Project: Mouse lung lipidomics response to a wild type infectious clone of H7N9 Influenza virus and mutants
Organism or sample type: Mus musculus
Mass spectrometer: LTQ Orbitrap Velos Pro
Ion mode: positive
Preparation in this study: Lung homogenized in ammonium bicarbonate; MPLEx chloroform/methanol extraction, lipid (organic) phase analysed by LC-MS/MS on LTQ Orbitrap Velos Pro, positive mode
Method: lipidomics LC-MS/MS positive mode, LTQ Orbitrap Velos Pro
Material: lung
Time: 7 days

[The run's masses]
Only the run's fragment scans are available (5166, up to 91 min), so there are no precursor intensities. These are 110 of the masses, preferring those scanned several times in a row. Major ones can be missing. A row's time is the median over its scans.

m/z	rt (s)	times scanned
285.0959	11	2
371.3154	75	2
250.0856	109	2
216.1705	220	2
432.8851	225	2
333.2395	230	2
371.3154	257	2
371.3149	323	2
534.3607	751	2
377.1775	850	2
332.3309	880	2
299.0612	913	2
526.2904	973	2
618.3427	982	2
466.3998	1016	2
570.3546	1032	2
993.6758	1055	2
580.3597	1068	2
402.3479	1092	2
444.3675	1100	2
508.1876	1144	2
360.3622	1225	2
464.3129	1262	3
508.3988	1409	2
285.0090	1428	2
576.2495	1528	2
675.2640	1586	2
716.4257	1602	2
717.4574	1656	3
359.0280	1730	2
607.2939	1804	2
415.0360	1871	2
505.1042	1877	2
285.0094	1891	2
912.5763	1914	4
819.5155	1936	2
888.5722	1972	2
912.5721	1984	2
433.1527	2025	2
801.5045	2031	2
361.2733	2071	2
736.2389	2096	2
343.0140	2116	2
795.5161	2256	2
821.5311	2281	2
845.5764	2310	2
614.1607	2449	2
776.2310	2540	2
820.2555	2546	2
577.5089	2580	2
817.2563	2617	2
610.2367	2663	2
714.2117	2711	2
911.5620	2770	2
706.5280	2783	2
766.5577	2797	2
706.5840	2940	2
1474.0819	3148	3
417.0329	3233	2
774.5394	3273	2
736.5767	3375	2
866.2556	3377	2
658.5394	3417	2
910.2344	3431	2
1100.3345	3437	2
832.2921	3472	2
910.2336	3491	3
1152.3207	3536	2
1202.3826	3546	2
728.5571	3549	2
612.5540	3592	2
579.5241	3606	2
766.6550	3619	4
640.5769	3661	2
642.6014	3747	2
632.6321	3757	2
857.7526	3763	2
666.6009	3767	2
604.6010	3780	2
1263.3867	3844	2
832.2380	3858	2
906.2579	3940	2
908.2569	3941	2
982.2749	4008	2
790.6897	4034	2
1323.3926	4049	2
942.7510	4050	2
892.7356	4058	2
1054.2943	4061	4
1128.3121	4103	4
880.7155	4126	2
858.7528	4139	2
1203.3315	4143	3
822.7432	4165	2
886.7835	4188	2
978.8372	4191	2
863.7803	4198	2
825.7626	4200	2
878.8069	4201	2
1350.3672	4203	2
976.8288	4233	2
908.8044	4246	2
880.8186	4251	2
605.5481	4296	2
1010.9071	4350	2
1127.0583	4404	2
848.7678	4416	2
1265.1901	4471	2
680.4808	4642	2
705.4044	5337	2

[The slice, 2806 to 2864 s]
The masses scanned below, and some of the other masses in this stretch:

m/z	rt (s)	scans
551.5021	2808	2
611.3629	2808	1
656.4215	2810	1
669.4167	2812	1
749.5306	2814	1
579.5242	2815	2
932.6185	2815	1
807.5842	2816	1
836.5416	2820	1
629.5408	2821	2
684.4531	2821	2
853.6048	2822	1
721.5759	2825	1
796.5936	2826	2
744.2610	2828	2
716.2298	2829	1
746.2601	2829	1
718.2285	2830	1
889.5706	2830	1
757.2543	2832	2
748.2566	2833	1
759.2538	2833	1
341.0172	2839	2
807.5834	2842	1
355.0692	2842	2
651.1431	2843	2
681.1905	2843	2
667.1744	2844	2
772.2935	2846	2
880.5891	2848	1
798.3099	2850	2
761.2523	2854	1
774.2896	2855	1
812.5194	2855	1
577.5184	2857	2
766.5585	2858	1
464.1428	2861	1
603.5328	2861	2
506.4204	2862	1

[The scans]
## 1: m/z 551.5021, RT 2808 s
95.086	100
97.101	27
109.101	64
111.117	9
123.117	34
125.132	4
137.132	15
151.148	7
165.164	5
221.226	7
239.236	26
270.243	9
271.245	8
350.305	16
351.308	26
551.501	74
The ion is C35H67O4+.
Assigned peaks: m/z 551.501 precursor | m/z 239.236 C16H31O+ | m/z 221.226 C16H29+ | m/z 165.164 C12H21+ | m/z 151.148 C11H19+ | m/z 137.132 C10H17+ | m/z 125.132 C9H17+ | m/z 123.117 C9H15+ | m/z 111.117 C8H15+ | m/z 109.101 C8H13+ | m/z 97.101 C7H13+ | m/z 95.086 C7H11+

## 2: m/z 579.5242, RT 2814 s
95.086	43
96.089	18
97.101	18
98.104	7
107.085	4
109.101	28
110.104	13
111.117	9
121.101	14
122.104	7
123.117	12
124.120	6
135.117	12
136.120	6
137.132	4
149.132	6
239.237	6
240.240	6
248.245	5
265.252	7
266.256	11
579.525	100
Fragments with one fitting formula: 149.132 C11H17+, 137.132 C10H17+, 135.117 C10H15+, 123.117 C9H15+, 121.101 C9H13+, 111.117 C8H15+, 109.101 C8H13+, 107.085 C8H11+, 97.101 C7H13+, 95.086 C7H11+. No confident formula. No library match.

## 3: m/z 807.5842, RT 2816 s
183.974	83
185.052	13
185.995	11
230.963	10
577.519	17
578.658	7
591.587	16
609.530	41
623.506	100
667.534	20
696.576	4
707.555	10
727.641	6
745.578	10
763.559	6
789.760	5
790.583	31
Ion formula probably C42H84N2O10P+. A better scan would help confirm this.
Assigned peaks: m/z 763.559 C40H80N2O9P+ | m/z 707.555 C41H75N2O7+ | m/z 696.576 C41H78NO7+ | m/z 609.530 C33H74N2O5P+ | m/z 578.658 C40H84N+ | m/z 185.995 C6H5NO4P+

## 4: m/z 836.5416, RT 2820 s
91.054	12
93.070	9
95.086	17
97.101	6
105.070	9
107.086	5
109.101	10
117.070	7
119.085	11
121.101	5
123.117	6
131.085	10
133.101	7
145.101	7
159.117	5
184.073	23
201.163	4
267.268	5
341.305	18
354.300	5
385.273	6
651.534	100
PS 40:6, C46H78NO10P, [M+H]+; phosphatidylserine by its class-specific fragments.
Assigned peaks: m/z 354.300 C21H40NO3+ | m/z 341.305 C21H41O3+ | m/z 267.268 C18H35O+ | m/z 201.163 C15H21+ | m/z 159.117 C12H15+ | m/z 145.101 C11H13+ | m/z 133.101 C10H13+ | m/z 131.085 C10H11+ | m/z 123.117 C9H15+ | m/z 121.101 C9H13+ | m/z 119.085 C9H11+ | m/z 117.070 C9H9+ | m/z 109.101 C8H13+ | m/z 107.086 C8H11+ | m/z 105.070 C8H9+ | m/z 97.101 C7H13+ | m/z 95.086 C7H11+ | m/z 93.070 C7H9+ | m/z 91.054 C7H7+

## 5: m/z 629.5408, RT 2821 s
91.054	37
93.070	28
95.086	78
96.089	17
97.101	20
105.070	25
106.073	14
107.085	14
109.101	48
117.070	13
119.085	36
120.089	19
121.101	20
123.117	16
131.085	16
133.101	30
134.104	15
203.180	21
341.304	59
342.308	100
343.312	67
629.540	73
Fragments with one fitting formula: 133.101 C10H13+, 131.085 C10H11+, 123.117 C9H15+, 121.101 C9H13+, 119.085 C9H11+, 117.070 C9H9+, 109.101 C8H13+, 107.085 C8H11+, 105.070 C8H9+, 97.101 C7H13+, 95.086 C7H11+, 93.070 C7H9+, 91.054 C7H7+. Commonly read as 91.054 (benzyl or tropylium), though other structures fit. No confident formula. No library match.

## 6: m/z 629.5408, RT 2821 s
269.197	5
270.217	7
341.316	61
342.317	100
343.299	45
Ion formula probably C41H71O4+. What was isolated is the M+2 isotope of that ion.

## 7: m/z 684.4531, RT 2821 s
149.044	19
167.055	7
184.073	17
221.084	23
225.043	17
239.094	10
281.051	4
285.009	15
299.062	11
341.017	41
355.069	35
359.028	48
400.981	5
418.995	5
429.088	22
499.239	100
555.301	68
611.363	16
Reads as siloxane background ion.

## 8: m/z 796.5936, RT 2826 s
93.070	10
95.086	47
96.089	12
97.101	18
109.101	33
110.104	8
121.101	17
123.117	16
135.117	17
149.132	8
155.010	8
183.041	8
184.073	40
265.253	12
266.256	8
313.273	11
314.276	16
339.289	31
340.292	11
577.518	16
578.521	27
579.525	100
Fragments with one fitting formula: 149.132 C11H17+, 135.117 C10H15+, 123.117 C9H15+, 121.101 C9H13+, 109.101 C8H13+, 97.101 C7H13+, 95.086 C7H11+, 93.070 C7H9+. No confident formula. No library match.

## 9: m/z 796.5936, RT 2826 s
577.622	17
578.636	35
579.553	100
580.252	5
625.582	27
Ion formula probably C42H85NO10P+. What was isolated is the M+2 isotope of that ion.

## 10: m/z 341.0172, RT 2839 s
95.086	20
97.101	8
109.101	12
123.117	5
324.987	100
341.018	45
Fragments with one fitting formula: 109.101 C8H13+, 97.101 C7H13+, 95.086 C7H11+. Tentative formulas, best first: C10H15O9P2+ 0.36. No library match.

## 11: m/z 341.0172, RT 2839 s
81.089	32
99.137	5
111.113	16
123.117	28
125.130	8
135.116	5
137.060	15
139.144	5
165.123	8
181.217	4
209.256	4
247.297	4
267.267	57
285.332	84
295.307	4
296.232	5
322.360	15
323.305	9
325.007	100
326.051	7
Fragments with one fitting formula: 135.116 C10H15+, 123.117 C9H15+. No confident formula. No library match.

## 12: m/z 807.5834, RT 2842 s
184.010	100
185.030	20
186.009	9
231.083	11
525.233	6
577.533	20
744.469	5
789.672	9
Ion formula probably C42H84N2O10P+. A better scan would help confirm this.

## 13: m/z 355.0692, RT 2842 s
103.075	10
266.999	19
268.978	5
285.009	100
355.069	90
Reads as siloxane background ion.

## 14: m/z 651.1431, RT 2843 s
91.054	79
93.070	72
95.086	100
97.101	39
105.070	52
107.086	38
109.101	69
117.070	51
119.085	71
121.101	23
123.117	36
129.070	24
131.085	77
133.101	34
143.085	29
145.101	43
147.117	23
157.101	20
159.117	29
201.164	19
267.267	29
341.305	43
Fragments with one fitting formula: 159.117 C12H15+, 157.101 C12H13+, 147.117 C11H15+, 145.101 C11H13+, 143.085 C11H11+, 133.101 C10H13+, 131.085 C10H11+, 129.070 C10H9+, 123.117 C9H15+, 121.101 C9H13+, 119.085 C9H11+, 117.070 C9H9+, 109.101 C8H13+, 107.086 C8H11+, 105.070 C8H9+, 97.101 C7H13+, 95.086 C7H11+, 93.070 C7H9+, 91.054 C7H7+. Commonly read as 91.054 (benzyl or tropylium), though other structures fit. No confident formula. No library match.

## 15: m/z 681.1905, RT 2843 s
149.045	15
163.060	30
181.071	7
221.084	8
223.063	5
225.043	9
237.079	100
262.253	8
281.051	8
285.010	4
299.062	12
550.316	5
Tentative formulas, best first: C33H33N2O14+ 0.21. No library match.

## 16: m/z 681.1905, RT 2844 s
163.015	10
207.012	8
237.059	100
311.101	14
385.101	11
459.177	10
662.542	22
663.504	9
Tentative formulas, best first: C30H39ClNaO14+ 0.13. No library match.

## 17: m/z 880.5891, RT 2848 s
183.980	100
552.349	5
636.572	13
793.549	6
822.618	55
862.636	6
Ion formula probably C45H87NO13P+.
Assigned peaks: m/z 636.572 C43H74NO2+

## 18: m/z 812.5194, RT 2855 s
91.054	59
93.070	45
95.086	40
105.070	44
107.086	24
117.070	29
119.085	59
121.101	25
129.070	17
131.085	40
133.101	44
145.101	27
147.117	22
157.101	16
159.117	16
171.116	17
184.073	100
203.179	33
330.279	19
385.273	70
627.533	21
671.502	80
The ion is C47H75NO8P+.
Assigned peaks: m/z 627.533 C41H71O4+ | m/z 385.273 C25H37O3+ | m/z 330.279 C22H36NO+ | m/z 203.179 C15H23+ | m/z 184.073 C5H15NO4P+ | m/z 171.116 C13H15+ | m/z 159.117 C12H15+ | m/z 157.101 C12H13+ | m/z 147.117 C11H15+ | m/z 145.101 C11H13+ | m/z 133.101 C10H13+ | m/z 131.085 C10H11+ | m/z 129.070 C10H9+ | m/z 121.101 C9H13+ | m/z 119.085 C9H11+ | m/z 117.070 C9H9+ | m/z 107.086 C8H11+ | m/z 105.070 C8H9+ | m/z 95.086 C7H11+ | m/z 93.070 C7H9+ | m/z 91.054 C7H7+

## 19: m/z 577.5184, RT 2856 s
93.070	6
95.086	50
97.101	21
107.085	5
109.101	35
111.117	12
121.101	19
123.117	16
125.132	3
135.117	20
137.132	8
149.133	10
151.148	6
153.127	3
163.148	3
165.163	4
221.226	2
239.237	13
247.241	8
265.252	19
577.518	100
The ion is C37H69O4+.
Assigned peaks: m/z 577.518 precursor | m/z 265.252 C18H33O+ | m/z 247.241 C18H31+ | m/z 239.237 C16H31O+ | m/z 221.226 C16H29+ | m/z 165.163 C12H21+ | m/z 163.148 C12H19+ | m/z 153.127 C10H17O+ | m/z 151.148 C11H19+ | m/z 149.133 C11H17+ | m/z 137.132 C10H17+ | m/z 135.117 C10H15+ | m/z 125.132 C9H17+ | m/z 123.117 C9H15+ | m/z 121.101 C9H13+ | m/z 111.117 C8H15+ | m/z 109.101 C8H13+ | m/z 107.085 C8H11+ | m/z 97.101 C7H13+ | m/z 95.086 C7H11+ | m/z 93.070 C7H9+

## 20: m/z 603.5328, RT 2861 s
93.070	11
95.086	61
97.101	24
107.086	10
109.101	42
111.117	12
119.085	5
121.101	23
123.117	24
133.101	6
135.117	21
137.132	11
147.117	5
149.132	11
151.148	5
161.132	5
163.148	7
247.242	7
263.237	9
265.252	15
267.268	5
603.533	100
Ion C39H71O4+, likely [M+H-H2O]+ of C39H72O5; structure open. Likely class: Glycerolipids.
Assigned peaks: m/z 603.533 precursor | m/z 267.268 C18H35O+ | m/z 265.252 C18H33O+ | m/z 263.237 C18H31O+ | m/z 247.242 C18H31+ | m/z 163.148 C12H19+ | m/z 161.132 C12H17+ | m/z 151.148 C11H19+ | m/z 149.132 C11H17+ | m/z 147.117 C11H15+ | m/z 137.132 C10H17+ | m/z 135.117 C10H15+ | m/z 133.101 C10H13+ | m/z 123.117 C9H15+ | m/z 121.101 C9H13+ | m/z 119.085 C9H11+ | m/z 111.117 C8H15+ | m/z 109.101 C8H13+ | m/z 107.086 C8H11+ | m/z 97.101 C7H13+ | m/z 95.086 C7H11+ | m/z 93.070 C7H9+

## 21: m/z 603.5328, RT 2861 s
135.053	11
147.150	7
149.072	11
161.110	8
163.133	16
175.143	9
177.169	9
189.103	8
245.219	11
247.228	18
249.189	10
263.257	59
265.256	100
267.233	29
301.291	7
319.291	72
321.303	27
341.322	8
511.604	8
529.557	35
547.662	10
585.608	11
Ion formula probably C39H71O4+.

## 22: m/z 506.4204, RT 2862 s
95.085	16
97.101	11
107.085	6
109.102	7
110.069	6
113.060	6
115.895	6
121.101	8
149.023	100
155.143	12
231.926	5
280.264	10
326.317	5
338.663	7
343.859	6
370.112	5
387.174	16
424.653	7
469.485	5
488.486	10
Fragments with one fitting formula: 155.143 C10H19O+, 121.101 C9H13+, 113.060 C6H9O2+, 109.102 C8H13+, 97.101 C7H13+, 95.085 C7H11+. No confident formula. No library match.

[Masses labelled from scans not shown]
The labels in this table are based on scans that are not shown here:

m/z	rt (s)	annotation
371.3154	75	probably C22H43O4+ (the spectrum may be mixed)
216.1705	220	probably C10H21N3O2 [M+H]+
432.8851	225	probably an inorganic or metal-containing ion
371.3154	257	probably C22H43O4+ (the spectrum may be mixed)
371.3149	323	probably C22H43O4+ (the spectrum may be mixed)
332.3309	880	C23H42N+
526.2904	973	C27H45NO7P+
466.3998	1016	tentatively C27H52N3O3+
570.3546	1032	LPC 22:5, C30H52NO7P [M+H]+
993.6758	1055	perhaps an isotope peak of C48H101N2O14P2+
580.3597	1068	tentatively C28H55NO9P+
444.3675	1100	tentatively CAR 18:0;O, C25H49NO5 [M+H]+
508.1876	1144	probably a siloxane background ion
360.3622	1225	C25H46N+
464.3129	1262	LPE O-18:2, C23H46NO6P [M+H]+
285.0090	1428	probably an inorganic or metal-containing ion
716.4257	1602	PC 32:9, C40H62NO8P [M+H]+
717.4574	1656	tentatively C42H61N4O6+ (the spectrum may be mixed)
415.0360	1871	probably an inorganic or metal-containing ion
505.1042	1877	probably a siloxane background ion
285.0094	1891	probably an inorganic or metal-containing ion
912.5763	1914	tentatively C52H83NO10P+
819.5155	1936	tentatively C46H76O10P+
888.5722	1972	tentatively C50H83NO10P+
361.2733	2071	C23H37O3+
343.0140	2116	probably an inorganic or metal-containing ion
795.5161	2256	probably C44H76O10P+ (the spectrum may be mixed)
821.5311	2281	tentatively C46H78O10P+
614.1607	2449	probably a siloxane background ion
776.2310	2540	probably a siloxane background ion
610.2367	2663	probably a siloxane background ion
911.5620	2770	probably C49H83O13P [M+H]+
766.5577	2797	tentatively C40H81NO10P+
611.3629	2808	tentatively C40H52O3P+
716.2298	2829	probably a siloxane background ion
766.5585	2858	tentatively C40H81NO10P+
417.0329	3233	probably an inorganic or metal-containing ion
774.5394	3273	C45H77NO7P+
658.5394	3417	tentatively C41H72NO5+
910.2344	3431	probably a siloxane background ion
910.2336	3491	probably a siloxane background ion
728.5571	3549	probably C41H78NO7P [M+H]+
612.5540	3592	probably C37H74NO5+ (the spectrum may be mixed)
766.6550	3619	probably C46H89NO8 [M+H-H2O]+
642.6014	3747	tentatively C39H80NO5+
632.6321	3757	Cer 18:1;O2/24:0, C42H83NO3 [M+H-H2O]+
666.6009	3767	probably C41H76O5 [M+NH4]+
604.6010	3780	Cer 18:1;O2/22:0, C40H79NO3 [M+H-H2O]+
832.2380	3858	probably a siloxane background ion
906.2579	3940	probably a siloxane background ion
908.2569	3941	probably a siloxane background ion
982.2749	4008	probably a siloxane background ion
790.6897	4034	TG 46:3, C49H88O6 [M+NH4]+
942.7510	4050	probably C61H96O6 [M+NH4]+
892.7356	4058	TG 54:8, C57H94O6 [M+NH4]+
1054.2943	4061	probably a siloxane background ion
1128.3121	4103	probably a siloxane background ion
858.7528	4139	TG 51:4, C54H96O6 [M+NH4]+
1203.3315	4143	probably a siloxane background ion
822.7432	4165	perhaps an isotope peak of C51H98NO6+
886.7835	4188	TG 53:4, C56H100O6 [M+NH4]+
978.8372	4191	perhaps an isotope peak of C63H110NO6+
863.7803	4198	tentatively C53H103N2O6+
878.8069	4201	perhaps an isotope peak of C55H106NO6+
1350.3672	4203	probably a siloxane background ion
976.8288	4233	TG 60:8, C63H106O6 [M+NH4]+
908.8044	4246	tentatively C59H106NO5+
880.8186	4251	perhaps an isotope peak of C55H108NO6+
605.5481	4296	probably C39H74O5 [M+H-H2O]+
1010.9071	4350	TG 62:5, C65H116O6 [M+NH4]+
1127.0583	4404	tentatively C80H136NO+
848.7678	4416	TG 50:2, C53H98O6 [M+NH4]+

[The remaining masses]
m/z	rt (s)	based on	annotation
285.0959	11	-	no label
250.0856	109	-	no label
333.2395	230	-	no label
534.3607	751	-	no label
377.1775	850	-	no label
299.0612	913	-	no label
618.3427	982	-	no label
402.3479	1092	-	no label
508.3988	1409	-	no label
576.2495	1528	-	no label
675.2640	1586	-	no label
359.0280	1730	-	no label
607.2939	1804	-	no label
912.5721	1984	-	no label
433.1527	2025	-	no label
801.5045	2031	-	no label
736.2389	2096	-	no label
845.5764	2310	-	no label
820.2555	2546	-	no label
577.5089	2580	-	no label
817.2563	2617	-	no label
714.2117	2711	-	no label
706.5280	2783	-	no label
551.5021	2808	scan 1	C35H67O4+
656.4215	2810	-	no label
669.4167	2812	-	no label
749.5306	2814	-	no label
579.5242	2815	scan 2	no label
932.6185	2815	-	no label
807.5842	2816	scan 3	tentatively C42H84N2O10P+
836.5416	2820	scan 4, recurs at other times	PS 40:6, C46H78NO10P [M+H]+ (perhaps background, or a peak's tail)
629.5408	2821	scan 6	perhaps an isotope peak of C41H71O4+
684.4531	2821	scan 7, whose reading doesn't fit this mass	no label
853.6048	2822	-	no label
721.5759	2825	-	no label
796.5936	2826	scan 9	perhaps an isotope peak of C42H85NO10P+
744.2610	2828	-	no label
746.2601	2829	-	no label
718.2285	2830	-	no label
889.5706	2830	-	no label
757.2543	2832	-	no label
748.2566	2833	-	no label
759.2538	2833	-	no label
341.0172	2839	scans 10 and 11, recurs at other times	no label (perhaps background, or a peak's tail)
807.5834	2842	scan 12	tentatively C42H84N2O10P+
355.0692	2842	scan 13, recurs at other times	probably a siloxane background ion (perhaps background, or a peak's tail)
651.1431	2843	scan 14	no label
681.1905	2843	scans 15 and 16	no label
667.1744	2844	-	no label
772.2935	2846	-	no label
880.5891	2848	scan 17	tentatively C45H87NO13P+
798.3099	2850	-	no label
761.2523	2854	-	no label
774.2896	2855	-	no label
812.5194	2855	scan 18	C47H75NO8P+
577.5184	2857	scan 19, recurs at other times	C37H69O4+ (perhaps background, or a peak's tail)
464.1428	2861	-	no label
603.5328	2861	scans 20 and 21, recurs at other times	probably C39H72O5 [M+H-H2O]+ (perhaps background, or a peak's tail)
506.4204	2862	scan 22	no label
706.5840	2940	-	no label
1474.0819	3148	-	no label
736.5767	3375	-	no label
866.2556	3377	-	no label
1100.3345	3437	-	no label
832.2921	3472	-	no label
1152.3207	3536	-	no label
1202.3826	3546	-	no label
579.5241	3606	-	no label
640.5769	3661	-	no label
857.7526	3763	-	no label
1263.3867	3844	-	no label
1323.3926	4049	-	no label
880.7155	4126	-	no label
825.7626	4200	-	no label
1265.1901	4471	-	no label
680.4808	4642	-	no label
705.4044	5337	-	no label